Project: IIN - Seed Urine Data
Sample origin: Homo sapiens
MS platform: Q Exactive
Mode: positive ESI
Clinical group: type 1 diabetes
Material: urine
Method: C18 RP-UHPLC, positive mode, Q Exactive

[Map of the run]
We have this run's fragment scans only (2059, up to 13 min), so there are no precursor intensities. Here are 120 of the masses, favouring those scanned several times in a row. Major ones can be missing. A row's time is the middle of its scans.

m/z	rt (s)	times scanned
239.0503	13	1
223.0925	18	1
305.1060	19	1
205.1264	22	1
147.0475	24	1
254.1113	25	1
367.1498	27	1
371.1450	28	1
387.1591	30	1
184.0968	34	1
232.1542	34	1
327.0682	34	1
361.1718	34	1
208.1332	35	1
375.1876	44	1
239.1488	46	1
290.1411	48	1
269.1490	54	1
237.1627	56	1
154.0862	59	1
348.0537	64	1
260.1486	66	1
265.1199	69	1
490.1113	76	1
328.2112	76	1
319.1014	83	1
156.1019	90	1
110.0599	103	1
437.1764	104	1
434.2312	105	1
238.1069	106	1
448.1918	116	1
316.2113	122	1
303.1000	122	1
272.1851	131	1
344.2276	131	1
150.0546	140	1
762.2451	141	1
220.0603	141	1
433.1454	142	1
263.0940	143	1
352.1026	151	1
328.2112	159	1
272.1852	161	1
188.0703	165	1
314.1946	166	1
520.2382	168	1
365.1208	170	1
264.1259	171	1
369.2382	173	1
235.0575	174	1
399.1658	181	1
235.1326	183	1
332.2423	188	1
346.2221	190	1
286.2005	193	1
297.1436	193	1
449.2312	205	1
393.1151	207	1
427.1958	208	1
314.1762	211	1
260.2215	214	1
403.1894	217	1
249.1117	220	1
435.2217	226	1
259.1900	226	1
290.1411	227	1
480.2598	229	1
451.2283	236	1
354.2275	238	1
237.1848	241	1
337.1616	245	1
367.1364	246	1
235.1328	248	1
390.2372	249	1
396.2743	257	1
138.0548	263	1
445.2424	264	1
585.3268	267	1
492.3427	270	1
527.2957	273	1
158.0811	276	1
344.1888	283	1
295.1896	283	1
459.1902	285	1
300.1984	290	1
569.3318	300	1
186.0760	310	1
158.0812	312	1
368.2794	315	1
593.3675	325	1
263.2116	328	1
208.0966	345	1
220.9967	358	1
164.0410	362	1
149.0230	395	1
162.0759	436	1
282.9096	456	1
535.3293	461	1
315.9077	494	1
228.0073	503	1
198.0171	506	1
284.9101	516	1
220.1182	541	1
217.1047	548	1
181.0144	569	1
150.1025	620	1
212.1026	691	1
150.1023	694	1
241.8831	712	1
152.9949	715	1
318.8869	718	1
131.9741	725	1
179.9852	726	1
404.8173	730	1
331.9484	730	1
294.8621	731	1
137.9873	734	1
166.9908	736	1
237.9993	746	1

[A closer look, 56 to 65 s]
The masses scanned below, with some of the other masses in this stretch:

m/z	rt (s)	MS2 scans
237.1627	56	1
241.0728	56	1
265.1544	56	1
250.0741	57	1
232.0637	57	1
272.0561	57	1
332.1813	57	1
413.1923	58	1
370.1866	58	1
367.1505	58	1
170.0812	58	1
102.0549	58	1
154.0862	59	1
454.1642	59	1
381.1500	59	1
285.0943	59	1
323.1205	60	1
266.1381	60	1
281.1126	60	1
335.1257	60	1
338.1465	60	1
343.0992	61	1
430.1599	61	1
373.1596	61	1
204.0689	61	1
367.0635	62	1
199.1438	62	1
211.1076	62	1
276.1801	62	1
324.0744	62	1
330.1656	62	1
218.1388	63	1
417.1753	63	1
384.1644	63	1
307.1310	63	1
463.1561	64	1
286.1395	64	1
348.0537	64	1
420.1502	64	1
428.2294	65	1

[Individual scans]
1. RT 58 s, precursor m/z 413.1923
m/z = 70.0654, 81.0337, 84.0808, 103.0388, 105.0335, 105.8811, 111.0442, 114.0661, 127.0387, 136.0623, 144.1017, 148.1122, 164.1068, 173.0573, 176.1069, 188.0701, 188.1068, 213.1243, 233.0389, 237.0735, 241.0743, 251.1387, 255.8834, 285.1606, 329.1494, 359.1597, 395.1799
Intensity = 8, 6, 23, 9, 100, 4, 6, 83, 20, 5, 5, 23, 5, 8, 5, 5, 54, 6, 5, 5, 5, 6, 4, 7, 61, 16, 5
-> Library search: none. Tentative formulas, best first: C20H25N6O4+, score 0.52. If right, neutral C20H24N6O4, [M+H]+. If C20H25N6O4+: assigned ions: 359.1597 C20H19N6O+, 285.1606 C17H21N2O2+, 251.1387 C13H19N2O3+, 237.0735 C8H9N6O3+, 213.1243 C10H17N2O3+, 188.1068 C12H14NO+, 188.0701 C11H10NO2+, 176.1069 C11H14NO+, 173.0573 C7H5N6+, 164.1068 C10H14NO+, 148.1122 C10H14N+, 144.1017 C7H14NO2+, 136.0623 C5H6N5+, 127.0387 C6H7O3+, 114.0661 C4H8N3O+, 111.0442 C6H7O2+, 105.0335 C7H5O+, 103.0388 C4H7O3+, 84.0808 C5H10N+, 81.0337 C5H5O+, 70.0654 C4H8N+. Neutral losses: 3 H2O to 359.1597.

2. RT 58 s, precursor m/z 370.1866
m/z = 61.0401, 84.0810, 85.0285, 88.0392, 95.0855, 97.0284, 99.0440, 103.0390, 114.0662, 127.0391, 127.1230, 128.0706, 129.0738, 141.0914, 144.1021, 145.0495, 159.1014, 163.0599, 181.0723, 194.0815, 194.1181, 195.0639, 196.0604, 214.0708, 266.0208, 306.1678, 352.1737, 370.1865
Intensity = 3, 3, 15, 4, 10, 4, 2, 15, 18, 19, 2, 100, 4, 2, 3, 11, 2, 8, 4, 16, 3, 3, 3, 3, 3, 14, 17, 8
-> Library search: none. Tentative formulas, best first: C18H28NO7+, score 0.75; C19H24N5O3+, score 0.25. If right, neutral C18H27NO7, [M+H]+. If C18H28NO7+: assigned ions: 352.1737 C18H26NO6+, 194.0815 C10H12NO3+, 163.0599 C6H11O5+, 145.0495 C6H9O4+, 128.0706 C6H10NO2+, 127.0391 C6H7O3+, 103.0390 C4H7O3+, 97.0284 C5H5O2+, 95.0855 C7H11+, 85.0285 C4H5O2+.

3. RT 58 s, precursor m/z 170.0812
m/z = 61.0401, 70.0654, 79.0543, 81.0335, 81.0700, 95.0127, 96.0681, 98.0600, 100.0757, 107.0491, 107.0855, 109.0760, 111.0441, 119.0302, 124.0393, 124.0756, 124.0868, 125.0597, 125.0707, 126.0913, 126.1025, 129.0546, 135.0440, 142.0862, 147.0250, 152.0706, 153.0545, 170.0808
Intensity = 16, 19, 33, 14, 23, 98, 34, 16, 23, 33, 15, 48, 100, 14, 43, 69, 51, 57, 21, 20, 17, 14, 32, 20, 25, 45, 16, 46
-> C8H12NO3+; most likely C8H11NO3 as [M+H]+. No structure assigned.
Annotated peaks: 170.0808 C8H12NO3+ precursor; 153.0545 C8H9O3+ (NH3 lost); 152.0706 C8H10NO2+ (H2O lost); 142.0862 C7H12NO2+ (CO lost); 135.0440 C8H7O2+ (H2O + NH3 lost); 129.0546 C6H9O3+ (C2H3N lost); 126.0913 C7H12NO+ (CO2 lost); 125.0597 C7H9O2+ (CH3NO lost); 124.0756 C7H10NO+ (CH2O2 lost); 124.0393 C6H6NO2+ (C2H6O lost); 111.0441 C6H7O2+ (C2H5NO lost); 107.0491 C7H7O+ (CH5NO2 lost); 100.0757 C5H10NO+ (C3H2O2 lost); 98.0600 C5H8NO+ (C3H4O2 lost); 95.0127 C5H3O2+ (C3H9NO lost); 81.0700 C6H9+ (C2H3NO3 lost); 81.0335 C5H5O+ (C3H7NO2 lost); 79.0543 C6H7+ (C2H5NO3 lost); 70.0654 C4H8N+

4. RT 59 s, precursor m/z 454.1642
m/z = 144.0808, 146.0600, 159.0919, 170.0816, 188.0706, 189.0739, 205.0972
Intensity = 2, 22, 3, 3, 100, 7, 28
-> Ion formula probably C19H25N4O9+. What was isolated is the M+1 isotope of that ion.

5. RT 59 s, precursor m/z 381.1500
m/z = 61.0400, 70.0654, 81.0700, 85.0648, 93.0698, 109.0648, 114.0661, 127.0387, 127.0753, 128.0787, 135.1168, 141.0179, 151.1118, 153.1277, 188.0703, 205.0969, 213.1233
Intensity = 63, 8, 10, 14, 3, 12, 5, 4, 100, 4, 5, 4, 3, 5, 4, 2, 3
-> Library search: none. Tentative formulas, best first: C14H25N2O10+, score 0.79. If right, neutral C14H24N2O10, [M+H]+. If C14H25N2O10+: fragments: 188.0703 C11H10NO2+, 153.1277 C10H17O+, 141.0179 C6H5O4+, 135.1168 C10H15+, 127.0753 C7H11O2+, 127.0387 C6H7O3+, 109.0648 C7H9O+, 85.0648 C5H9O+, 81.0700 C6H9+, 70.0654 C4H8N+.

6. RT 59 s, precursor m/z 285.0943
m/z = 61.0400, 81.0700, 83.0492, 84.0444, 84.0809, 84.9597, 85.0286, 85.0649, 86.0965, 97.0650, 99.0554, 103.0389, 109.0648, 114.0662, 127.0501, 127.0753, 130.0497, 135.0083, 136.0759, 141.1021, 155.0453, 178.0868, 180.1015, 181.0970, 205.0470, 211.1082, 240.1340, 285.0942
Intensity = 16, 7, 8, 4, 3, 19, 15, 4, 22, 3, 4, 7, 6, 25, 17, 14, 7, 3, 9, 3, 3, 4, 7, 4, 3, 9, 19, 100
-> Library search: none. No formula scored well. Low-mass fragments fit 155.0453 C6H7N2O3+, 136.0759 C8H10NO+, 130.0497 C5H8NO3+, 127.0753 C7H11O2+, 127.0501 C5H7N2O2+, 114.0662 C4H8N3O+, 109.0648 C7H9O+, 103.0389 C4H7O3+, 99.0554 C4H7N2O+, 97.0650 C6H9O+, 85.0649 C5H9O+, 85.0286 C4H5O2+, 84.0809 C5H10N+, 84.0444 C4H6NO+, 83.0492 C5H7O+, 81.0700 C6H9+. Often a marker: 136.0759 (tyrosine immonium), 84.0444 (glutamate or glutamine fragment); isomers are possible.

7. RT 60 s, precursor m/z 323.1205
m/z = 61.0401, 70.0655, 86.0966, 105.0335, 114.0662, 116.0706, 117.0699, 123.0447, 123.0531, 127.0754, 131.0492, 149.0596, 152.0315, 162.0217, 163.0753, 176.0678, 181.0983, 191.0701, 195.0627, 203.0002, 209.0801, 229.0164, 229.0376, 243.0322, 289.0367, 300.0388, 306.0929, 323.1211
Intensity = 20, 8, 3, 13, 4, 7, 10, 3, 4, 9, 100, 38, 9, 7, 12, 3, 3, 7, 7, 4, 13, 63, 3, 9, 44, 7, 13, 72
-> C13H20N2NaO6+; most likely C13H20N2O6 as [M+Na]+. No structure assigned. Likely class: Carboxylic acids and derivatives. A better scan would help confirm this.
Annotated peaks: 323.1211 C13H20N2NaO6+ precursor; 209.0801 C11H13O4+; 195.0627 C8H12NaO4+; 191.0701 C11H11O3+; 163.0753 C10H11O2+; 152.0315 C5H7NNaO3+; 149.0596 C9H9O2+; 131.0492 C9H7O+; 127.0754 C7H11O2+; 123.0531 C4H8N2NaO+; 117.0699 C9H9+; 116.0706 C5H10NO2+; 105.0335 C7H5O+; 70.0655 C4H8N+

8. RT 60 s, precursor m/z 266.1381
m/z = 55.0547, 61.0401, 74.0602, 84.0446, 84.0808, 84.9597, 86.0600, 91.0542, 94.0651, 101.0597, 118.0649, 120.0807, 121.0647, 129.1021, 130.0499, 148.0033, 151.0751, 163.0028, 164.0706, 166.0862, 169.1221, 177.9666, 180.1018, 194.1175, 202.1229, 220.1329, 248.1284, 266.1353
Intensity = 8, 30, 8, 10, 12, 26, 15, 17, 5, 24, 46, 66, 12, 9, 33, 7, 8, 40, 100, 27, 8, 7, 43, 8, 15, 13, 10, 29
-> Ion formula C14H20NO4+; adduct and structure open.
Annotated peaks: 248.1284 C14H18NO3+ (H2O lost); 220.1329 C13H18NO2+ (CH2O2 lost); 202.1229 C13H16NO+ (CH2O2 + H2O lost); 194.1175 C11H16NO2+ (C3H4O2 lost); 180.1018 C10H14NO2+ (C4H6O2 lost); 169.1221 C10H17O2+ (C4H3NO2 lost); 166.0862 C9H12NO2+; 164.0706 C9H10NO2+; 151.0751 C9H11O2+; 130.0499 C5H8NO3+; 121.0647 C8H9O+; 120.0807 C8H10N+; 118.0649 C8H8N+; 101.0597 C5H9O2+; 94.0651 C6H8N+; 91.0542 C7H7+; 86.0600 C4H8NO+; 84.0808 C5H10N+; 84.0446 C4H6NO+; 74.0602 C3H8NO+; 55.0547 C4H7+

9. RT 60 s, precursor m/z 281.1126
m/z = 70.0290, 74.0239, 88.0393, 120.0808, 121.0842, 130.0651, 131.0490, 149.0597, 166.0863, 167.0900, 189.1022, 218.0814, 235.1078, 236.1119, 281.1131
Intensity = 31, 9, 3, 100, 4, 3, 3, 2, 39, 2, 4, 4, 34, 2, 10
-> Tentatively beta-aspartyl-phenylalanine, NC(CC(=O)NC(Cc1ccccc1)C(=O)O)C(=O)O (C13H16N2O5, [M+H]+).
Annotated peaks: 281.1131 C13H17N2O5+ precursor; 235.1078 C12H15N2O3+ (CH2O2 lost); 189.1022 C11H13N2O+ (C2H4O4 lost); 166.0863 C9H12NO2+; 120.0808 C8H10N+; 74.0239 C2H4NO2+; 70.0290 C3H4NO+
Ranked candidates for C13H16N2O5 [M+H]+: 0.62 beta-aspartyl-phenylalanine, NC(CC(=O)NC(Cc1ccccc1)C(=O)O)C(=O)O; 0.05 Asp-Phe, NC(CC(=O)O)C(=O)NC(Cc1ccccc1)C(=O)O; 0.33 none of these

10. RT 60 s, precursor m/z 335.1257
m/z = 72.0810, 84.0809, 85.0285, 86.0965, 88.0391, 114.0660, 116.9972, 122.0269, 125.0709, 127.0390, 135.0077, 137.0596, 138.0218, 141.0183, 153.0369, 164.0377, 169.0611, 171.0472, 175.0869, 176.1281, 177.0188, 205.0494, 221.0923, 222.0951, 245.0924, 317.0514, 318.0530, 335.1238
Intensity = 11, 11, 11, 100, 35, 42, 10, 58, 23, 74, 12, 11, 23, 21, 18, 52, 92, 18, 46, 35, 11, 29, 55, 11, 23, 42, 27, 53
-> Probably not a sample metabolite as such: calcium adduct ion, CaC13H24N2O4Na+.

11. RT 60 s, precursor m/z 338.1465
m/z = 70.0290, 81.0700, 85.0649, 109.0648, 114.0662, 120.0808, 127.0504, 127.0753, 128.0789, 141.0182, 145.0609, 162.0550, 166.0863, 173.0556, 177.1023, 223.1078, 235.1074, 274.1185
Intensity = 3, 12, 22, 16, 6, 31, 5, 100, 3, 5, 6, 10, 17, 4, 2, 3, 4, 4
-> Ion formula C13H24NO9+; adduct and structure open.
Annotated peaks: 166.0863 C9H12NO2+; 162.0550 C9H8NO2+; 141.0182 C6H5O4+; 127.0753 C7H11O2+; 109.0648 C7H9O+; 85.0649 C5H9O+; 81.0700 C6H9+

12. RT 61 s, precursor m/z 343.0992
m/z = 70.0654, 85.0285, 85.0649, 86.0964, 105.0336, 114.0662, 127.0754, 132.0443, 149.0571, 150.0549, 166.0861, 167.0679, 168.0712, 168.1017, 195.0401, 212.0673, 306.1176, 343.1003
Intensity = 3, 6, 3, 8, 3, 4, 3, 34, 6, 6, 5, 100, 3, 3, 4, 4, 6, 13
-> C13H20NaO9+; most likely C13H20O9 as [M+Na]+. No structure assigned.
Annotated peaks: 343.1003 C13H20NaO9+ precursor; 167.0679 C7H12NaO3+; 149.0571 C7H10NaO2+; 85.0285 C4H5O2+

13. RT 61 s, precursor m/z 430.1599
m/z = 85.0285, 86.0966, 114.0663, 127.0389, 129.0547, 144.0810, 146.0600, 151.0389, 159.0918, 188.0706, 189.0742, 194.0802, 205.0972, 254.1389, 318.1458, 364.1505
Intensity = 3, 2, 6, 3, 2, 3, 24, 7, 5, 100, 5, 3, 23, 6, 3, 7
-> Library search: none. Tentative formulas, best first: C21H24N3O7+, score 0.70. If right, neutral C21H23N3O7, [M+H]+. If C21H24N3O7+: fragment formulas: 364.1505 C17H22N3O6+, 254.1389 C13H20NO4+, 205.0972 C11H13N2O2+, 188.0706 C11H10NO2+, 159.0918 C10H11N2+, 151.0389 C8H7O3+, 146.0600 C9H8NO+, 114.0663 C4H8N3O+.

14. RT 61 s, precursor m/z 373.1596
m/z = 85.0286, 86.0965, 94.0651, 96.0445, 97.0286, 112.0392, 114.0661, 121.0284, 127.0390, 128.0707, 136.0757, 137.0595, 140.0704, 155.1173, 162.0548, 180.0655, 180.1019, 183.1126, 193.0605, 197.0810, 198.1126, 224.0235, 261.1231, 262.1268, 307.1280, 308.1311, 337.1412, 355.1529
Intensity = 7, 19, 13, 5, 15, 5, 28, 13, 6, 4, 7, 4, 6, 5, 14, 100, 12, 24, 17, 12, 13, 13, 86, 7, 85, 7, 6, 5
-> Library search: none. Tentative formulas, best first: C16H25N2O8+, score 0.74. If right, neutral C16H24N2O8, [M+H]+. If C16H25N2O8+: assigned ions: 307.1280 C15H19N2O5+, 261.1231 C14H17N2O3+, 198.1126 C10H16NO3+, 197.0810 C10H13O4+, 193.0605 C9H9N2O3+, 183.1126 C9H15N2O2+, 180.1019 C10H14NO2+, 180.0655 C9H10NO3+, 162.0548 C9H8NO2+, 155.1173 C8H15N2O+, 140.0704 C7H10NO2+, 137.0595 C8H9O2+, 136.0757 C8H10NO+, 128.0707 C6H10NO2+, 127.0390 C6H7O3+, 121.0284 C7H5O2+, 112.0392 C5H6NO2+, 97.0286 C5H5O2+, 96.0445 C5H6NO+, 94.0651 C6H8N+, 86.0965 C5H12N+, 85.0286 C4H5O2+.

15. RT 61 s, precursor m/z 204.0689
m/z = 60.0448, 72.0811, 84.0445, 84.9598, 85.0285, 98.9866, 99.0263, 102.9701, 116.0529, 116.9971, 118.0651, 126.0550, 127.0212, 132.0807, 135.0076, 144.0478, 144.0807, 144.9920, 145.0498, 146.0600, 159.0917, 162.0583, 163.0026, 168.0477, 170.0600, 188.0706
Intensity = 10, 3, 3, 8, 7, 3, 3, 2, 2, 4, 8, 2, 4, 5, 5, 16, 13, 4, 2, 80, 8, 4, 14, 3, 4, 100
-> Probably not a sample metabolite as such: calcium adduct ion, CaC10H14NO+.

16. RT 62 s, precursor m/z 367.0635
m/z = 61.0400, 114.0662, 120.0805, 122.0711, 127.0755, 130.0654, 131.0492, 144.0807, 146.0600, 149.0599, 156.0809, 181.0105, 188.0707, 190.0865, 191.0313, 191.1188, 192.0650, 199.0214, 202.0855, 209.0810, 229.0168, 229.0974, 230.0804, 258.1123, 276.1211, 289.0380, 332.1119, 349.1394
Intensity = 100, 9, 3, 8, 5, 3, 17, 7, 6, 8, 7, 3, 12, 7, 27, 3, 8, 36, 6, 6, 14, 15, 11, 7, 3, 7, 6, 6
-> Ion formula probably C14H16NaO10+. Another ion of the same compound would help confirm this. Some main peaks are unassigned, so the spectrum may be mixed.

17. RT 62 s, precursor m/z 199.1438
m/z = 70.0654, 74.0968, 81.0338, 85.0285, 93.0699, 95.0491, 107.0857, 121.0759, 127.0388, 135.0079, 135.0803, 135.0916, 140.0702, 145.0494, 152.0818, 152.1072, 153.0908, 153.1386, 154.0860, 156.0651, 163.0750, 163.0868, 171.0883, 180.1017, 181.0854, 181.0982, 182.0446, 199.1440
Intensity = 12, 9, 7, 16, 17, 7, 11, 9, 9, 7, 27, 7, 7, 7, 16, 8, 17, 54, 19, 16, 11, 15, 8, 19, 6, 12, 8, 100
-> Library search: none. Tentative formulas, best first: C10H19N2O2+, score 0.36. Neutral losses: C2H7N to 154.0860, CH2O2 to 153.1386, C3H9N to 140.0702. Low-mass fragments fit 153.1386 C9H17N2+, 152.1072 C9H14NO+, 107.0857 C8H11+, 95.0491 C6H7O+, 93.0699 C7H9+, 85.0285 C4H5O2+, 81.0338 C5H5O+, 74.0968 C4H12N+, 70.0654 C4H8N+. Often a marker: 70.0654 (proline immonium); isomers are possible.

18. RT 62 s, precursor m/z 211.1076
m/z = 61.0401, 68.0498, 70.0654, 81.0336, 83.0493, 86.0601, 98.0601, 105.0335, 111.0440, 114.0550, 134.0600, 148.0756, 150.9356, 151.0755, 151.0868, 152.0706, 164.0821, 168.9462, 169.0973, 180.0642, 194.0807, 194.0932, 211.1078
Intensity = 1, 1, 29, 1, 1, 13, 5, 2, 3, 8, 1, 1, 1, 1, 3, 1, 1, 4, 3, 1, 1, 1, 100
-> Tentatively Cyclic-Pro-hyp, O=C1C2CC(O)CN2C(=O)C2CCCN12 or a related isomer (C10H14N2O3, [M+H]+).
Annotated peaks: 211.1078 C10H15N2O3+ precursor; 194.0807 C10H12NO3+ (NH3 lost); 169.0973 C8H13N2O2+ (C2H2O lost); 151.0868 C8H11N2O+ (C2H4O2 lost); 114.0550 C5H8NO2+ (C5H7NO lost); 111.0440 C6H7O2+; 105.0335 C7H5O+; 98.0601 C5H8NO+; 86.0601 C4H8NO+; 70.0654 C4H8N+

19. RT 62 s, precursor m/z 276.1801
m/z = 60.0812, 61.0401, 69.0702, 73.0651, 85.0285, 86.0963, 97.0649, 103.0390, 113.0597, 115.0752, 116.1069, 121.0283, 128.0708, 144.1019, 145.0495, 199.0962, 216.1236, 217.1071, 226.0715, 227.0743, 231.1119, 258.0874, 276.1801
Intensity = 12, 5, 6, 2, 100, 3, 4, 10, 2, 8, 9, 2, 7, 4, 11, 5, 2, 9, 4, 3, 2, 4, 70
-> [M+H]+ of CAR 6:0;O, C13H25NO5 (rule-based lipid annotation).
Annotated peaks: 276.1801 C13H26NO5+ precursor; 217.1071 C10H17O5+ (C3H9N lost); 199.0962 C10H15O4+; 145.0495 C6H9O4+; 128.0708 C6H10NO2+; 116.1069 C6H14NO+; 115.0752 C6H11O2+; 103.0390 C4H7O3+; 85.0285 C4H5O2+; 69.0702 C5H9+; 60.0812 C3H10N+

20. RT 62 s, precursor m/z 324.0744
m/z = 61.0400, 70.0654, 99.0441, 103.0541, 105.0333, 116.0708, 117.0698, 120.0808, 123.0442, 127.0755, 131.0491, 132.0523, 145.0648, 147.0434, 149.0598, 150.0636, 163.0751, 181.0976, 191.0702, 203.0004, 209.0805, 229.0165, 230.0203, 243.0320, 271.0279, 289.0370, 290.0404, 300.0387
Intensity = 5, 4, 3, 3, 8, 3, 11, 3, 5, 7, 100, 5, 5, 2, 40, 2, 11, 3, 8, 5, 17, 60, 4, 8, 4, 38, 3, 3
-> C11H18NO8S+; most likely C11H14O8S as [M+NH4]+. No structure assigned.
Annotated peaks: 289.0370 C11H13O7S+ (H2O + NH3 lost); 271.0279 C11H11O6S+ (2 H2O + NH3 lost); 243.0320 C10H11O5S+; 229.0165 C9H9O5S+; 203.0004 C7H7O5S+; 163.0751 C10H11O2+; 149.0598 C9H9O2+; 145.0648 C10H9O+; 131.0491 C9H7O+; 127.0755 C7H11O2+; 123.0442 C7H7O2+; 117.0698 C9H9+; 105.0333 C7H5O+
Ranked candidates for C11H14O8S [M+NH4]+: 0.25 4-hydroxy-5-(4-hydroxy-3-sulfooxyphenyl)pentanoic acid, O=C(O)CCC(O)Cc1ccc(O)c(OS(=O)(=O)O)c1; 0.07 4-Hydroxy-5-(3',4'-dihydroxyphenyl)-valeric acid 4'-sulfate, O=C(O)CCC(O)Cc1ccc(OS(=O)(=O)O)c(O)c1; 0.03 4-hydroxy-5-(dihydroxyphenyl)-valeric acid-O-sulphate, O=C(CCC(O)Cc1ccc(O)c(O)c1)OS(=O)(=O)O; 0.65 none of these

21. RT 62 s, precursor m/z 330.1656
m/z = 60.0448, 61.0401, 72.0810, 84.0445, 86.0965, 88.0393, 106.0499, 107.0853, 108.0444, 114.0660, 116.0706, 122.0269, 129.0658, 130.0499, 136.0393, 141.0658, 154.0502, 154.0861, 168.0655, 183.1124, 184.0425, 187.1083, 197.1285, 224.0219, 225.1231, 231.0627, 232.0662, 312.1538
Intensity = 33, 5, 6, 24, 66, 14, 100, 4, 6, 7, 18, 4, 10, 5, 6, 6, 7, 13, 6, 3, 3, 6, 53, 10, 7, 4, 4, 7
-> Ion formula C14H24N3O6+; adduct and structure open.
Annotated peaks: 312.1538 C14H22N3O5+ (H2O lost); 225.1231 C11H17N2O3+; 197.1285 C10H17N2O2+; 187.1083 C8H15N2O3+; 168.0655 C8H10NO3+; 154.0861 C8H12NO2+; 154.0502 C7H8NO3+; 141.0658 C6H9N2O2+; 136.0393 C7H6NO2+; 130.0499 C5H8NO3+; 129.0658 C5H9N2O2+; 116.0706 C5H10NO2+; 114.0660 C4H8N3O+; 108.0444 C6H6NO+; 106.0499 C3H8NO3+; 88.0393 C3H6NO2+; 86.0965 C5H12N+; 84.0445 C4H6NO+; 72.0810 C4H10N+; 60.0448 C2H6NO+

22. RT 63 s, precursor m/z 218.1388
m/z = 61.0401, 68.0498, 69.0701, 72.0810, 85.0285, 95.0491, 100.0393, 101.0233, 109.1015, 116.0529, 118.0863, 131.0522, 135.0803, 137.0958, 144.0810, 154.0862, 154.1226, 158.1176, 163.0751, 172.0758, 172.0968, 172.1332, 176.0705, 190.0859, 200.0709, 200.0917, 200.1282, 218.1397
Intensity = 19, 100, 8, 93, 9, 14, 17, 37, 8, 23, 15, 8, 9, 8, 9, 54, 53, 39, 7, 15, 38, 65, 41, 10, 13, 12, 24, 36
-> Ion formula C10H20NO4+; adduct and structure open.
Annotated peaks: 218.1397 C10H20NO4+ precursor; 200.1282 C10H18NO3+ (H2O lost); 172.1332 C9H18NO2+ (CH2O2 lost); 172.0968 C8H14NO3+ (C2H6O lost); 158.1176 C8H16NO2+ (C2H4O2 lost); 154.1226 C9H16NO+ (CH2O2 + H2O lost); 154.0862 C8H12NO2+; 137.0958 C9H13O+; 135.0803 C9H11O+; 118.0863 C5H12NO2+; 109.1015 C8H13+; 101.0233 C4H5O3+; 100.0393 C4H6NO2+; 95.0491 C6H7O+; 85.0285 C4H5O2+; 72.0810 C4H10N+; 69.0701 C5H9+; 68.0498 C4H6N+

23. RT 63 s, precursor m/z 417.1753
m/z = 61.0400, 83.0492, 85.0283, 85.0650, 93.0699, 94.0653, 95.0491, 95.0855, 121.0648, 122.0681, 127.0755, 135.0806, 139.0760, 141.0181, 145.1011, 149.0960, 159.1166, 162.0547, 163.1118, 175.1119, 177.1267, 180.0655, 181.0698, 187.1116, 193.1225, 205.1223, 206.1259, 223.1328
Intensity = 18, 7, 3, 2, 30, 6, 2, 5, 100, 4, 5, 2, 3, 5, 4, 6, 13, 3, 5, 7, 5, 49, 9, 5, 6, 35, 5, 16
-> Ion formula probably C19H29O10+.
Annotated peaks: 223.1328 C13H19O3+; 205.1223 C13H17O2+; 193.1225 C12H17O2+; 187.1116 C13H15O+; 177.1267 C12H17O+; 175.1119 C12H15O+; 163.1118 C11H15O+; 159.1166 C12H15+; 149.0960 C10H13O+; 145.1011 C11H13+; 141.0181 C6H5O4+; 127.0755 C7H11O2+; 121.0648 C8H9O+; 95.0855 C7H11+; 93.0699 C7H9+; 83.0492 C5H7O+

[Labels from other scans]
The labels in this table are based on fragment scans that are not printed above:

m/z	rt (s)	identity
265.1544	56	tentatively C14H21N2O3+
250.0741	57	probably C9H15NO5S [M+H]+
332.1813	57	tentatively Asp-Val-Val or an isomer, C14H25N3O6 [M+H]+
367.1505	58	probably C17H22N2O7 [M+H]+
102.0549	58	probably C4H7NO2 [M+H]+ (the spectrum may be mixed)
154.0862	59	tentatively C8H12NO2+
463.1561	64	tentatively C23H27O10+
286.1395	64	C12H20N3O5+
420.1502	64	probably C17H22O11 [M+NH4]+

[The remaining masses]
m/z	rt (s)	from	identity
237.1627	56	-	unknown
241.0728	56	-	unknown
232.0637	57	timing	probably [M+H-H2O]+ of the molecule that gives 250.0741 (C9H15NO5S)
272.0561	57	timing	probably [M+Na]+ of the molecule that gives 250.0741 (C9H15NO5S)
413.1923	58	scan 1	unknown
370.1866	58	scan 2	unknown
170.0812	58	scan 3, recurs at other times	probably C8H11NO3 [M+H]+ (perhaps background, or a peak's tail)
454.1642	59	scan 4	perhaps an isotope peak of C19H25N4O9+
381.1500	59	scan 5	unknown
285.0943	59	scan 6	unknown
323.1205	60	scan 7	probably C13H20N2O6 [M+Na]+
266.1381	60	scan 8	C14H20NO4+
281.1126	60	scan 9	tentatively beta-aspartyl-phenylalanine, C13H16N2O5 [M+H]+
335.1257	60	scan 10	probably a calcium adduct ion
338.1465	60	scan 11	C13H24NO9+
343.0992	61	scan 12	probably C13H20O9 [M+Na]+
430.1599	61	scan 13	unknown
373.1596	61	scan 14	unknown
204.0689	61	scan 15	probably a calcium adduct ion
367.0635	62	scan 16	tentatively C14H16NaO10+ (the spectrum may be mixed)
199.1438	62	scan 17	unknown
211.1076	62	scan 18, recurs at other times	tentatively Cyclic-Pro-hyp or an isomer, C10H14N2O3 [M+H]+ (perhaps background, or a peak's tail)
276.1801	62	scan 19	CAR 6:0;O, C13H25NO5 [M+H]+
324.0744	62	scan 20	probably C11H14O8S [M+NH4]+
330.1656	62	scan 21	C14H24N3O6+
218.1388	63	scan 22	C10H20NO4+
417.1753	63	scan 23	tentatively C19H29O10+
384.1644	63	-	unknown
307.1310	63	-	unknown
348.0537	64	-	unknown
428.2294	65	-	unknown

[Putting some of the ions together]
- At 57 s, 3 masses probably come from one molecule, C9H15NO5S: 250.0741 [M+H]+, 272.0561 [M+Na]+ and 232.0637 [M+H-H2O]+.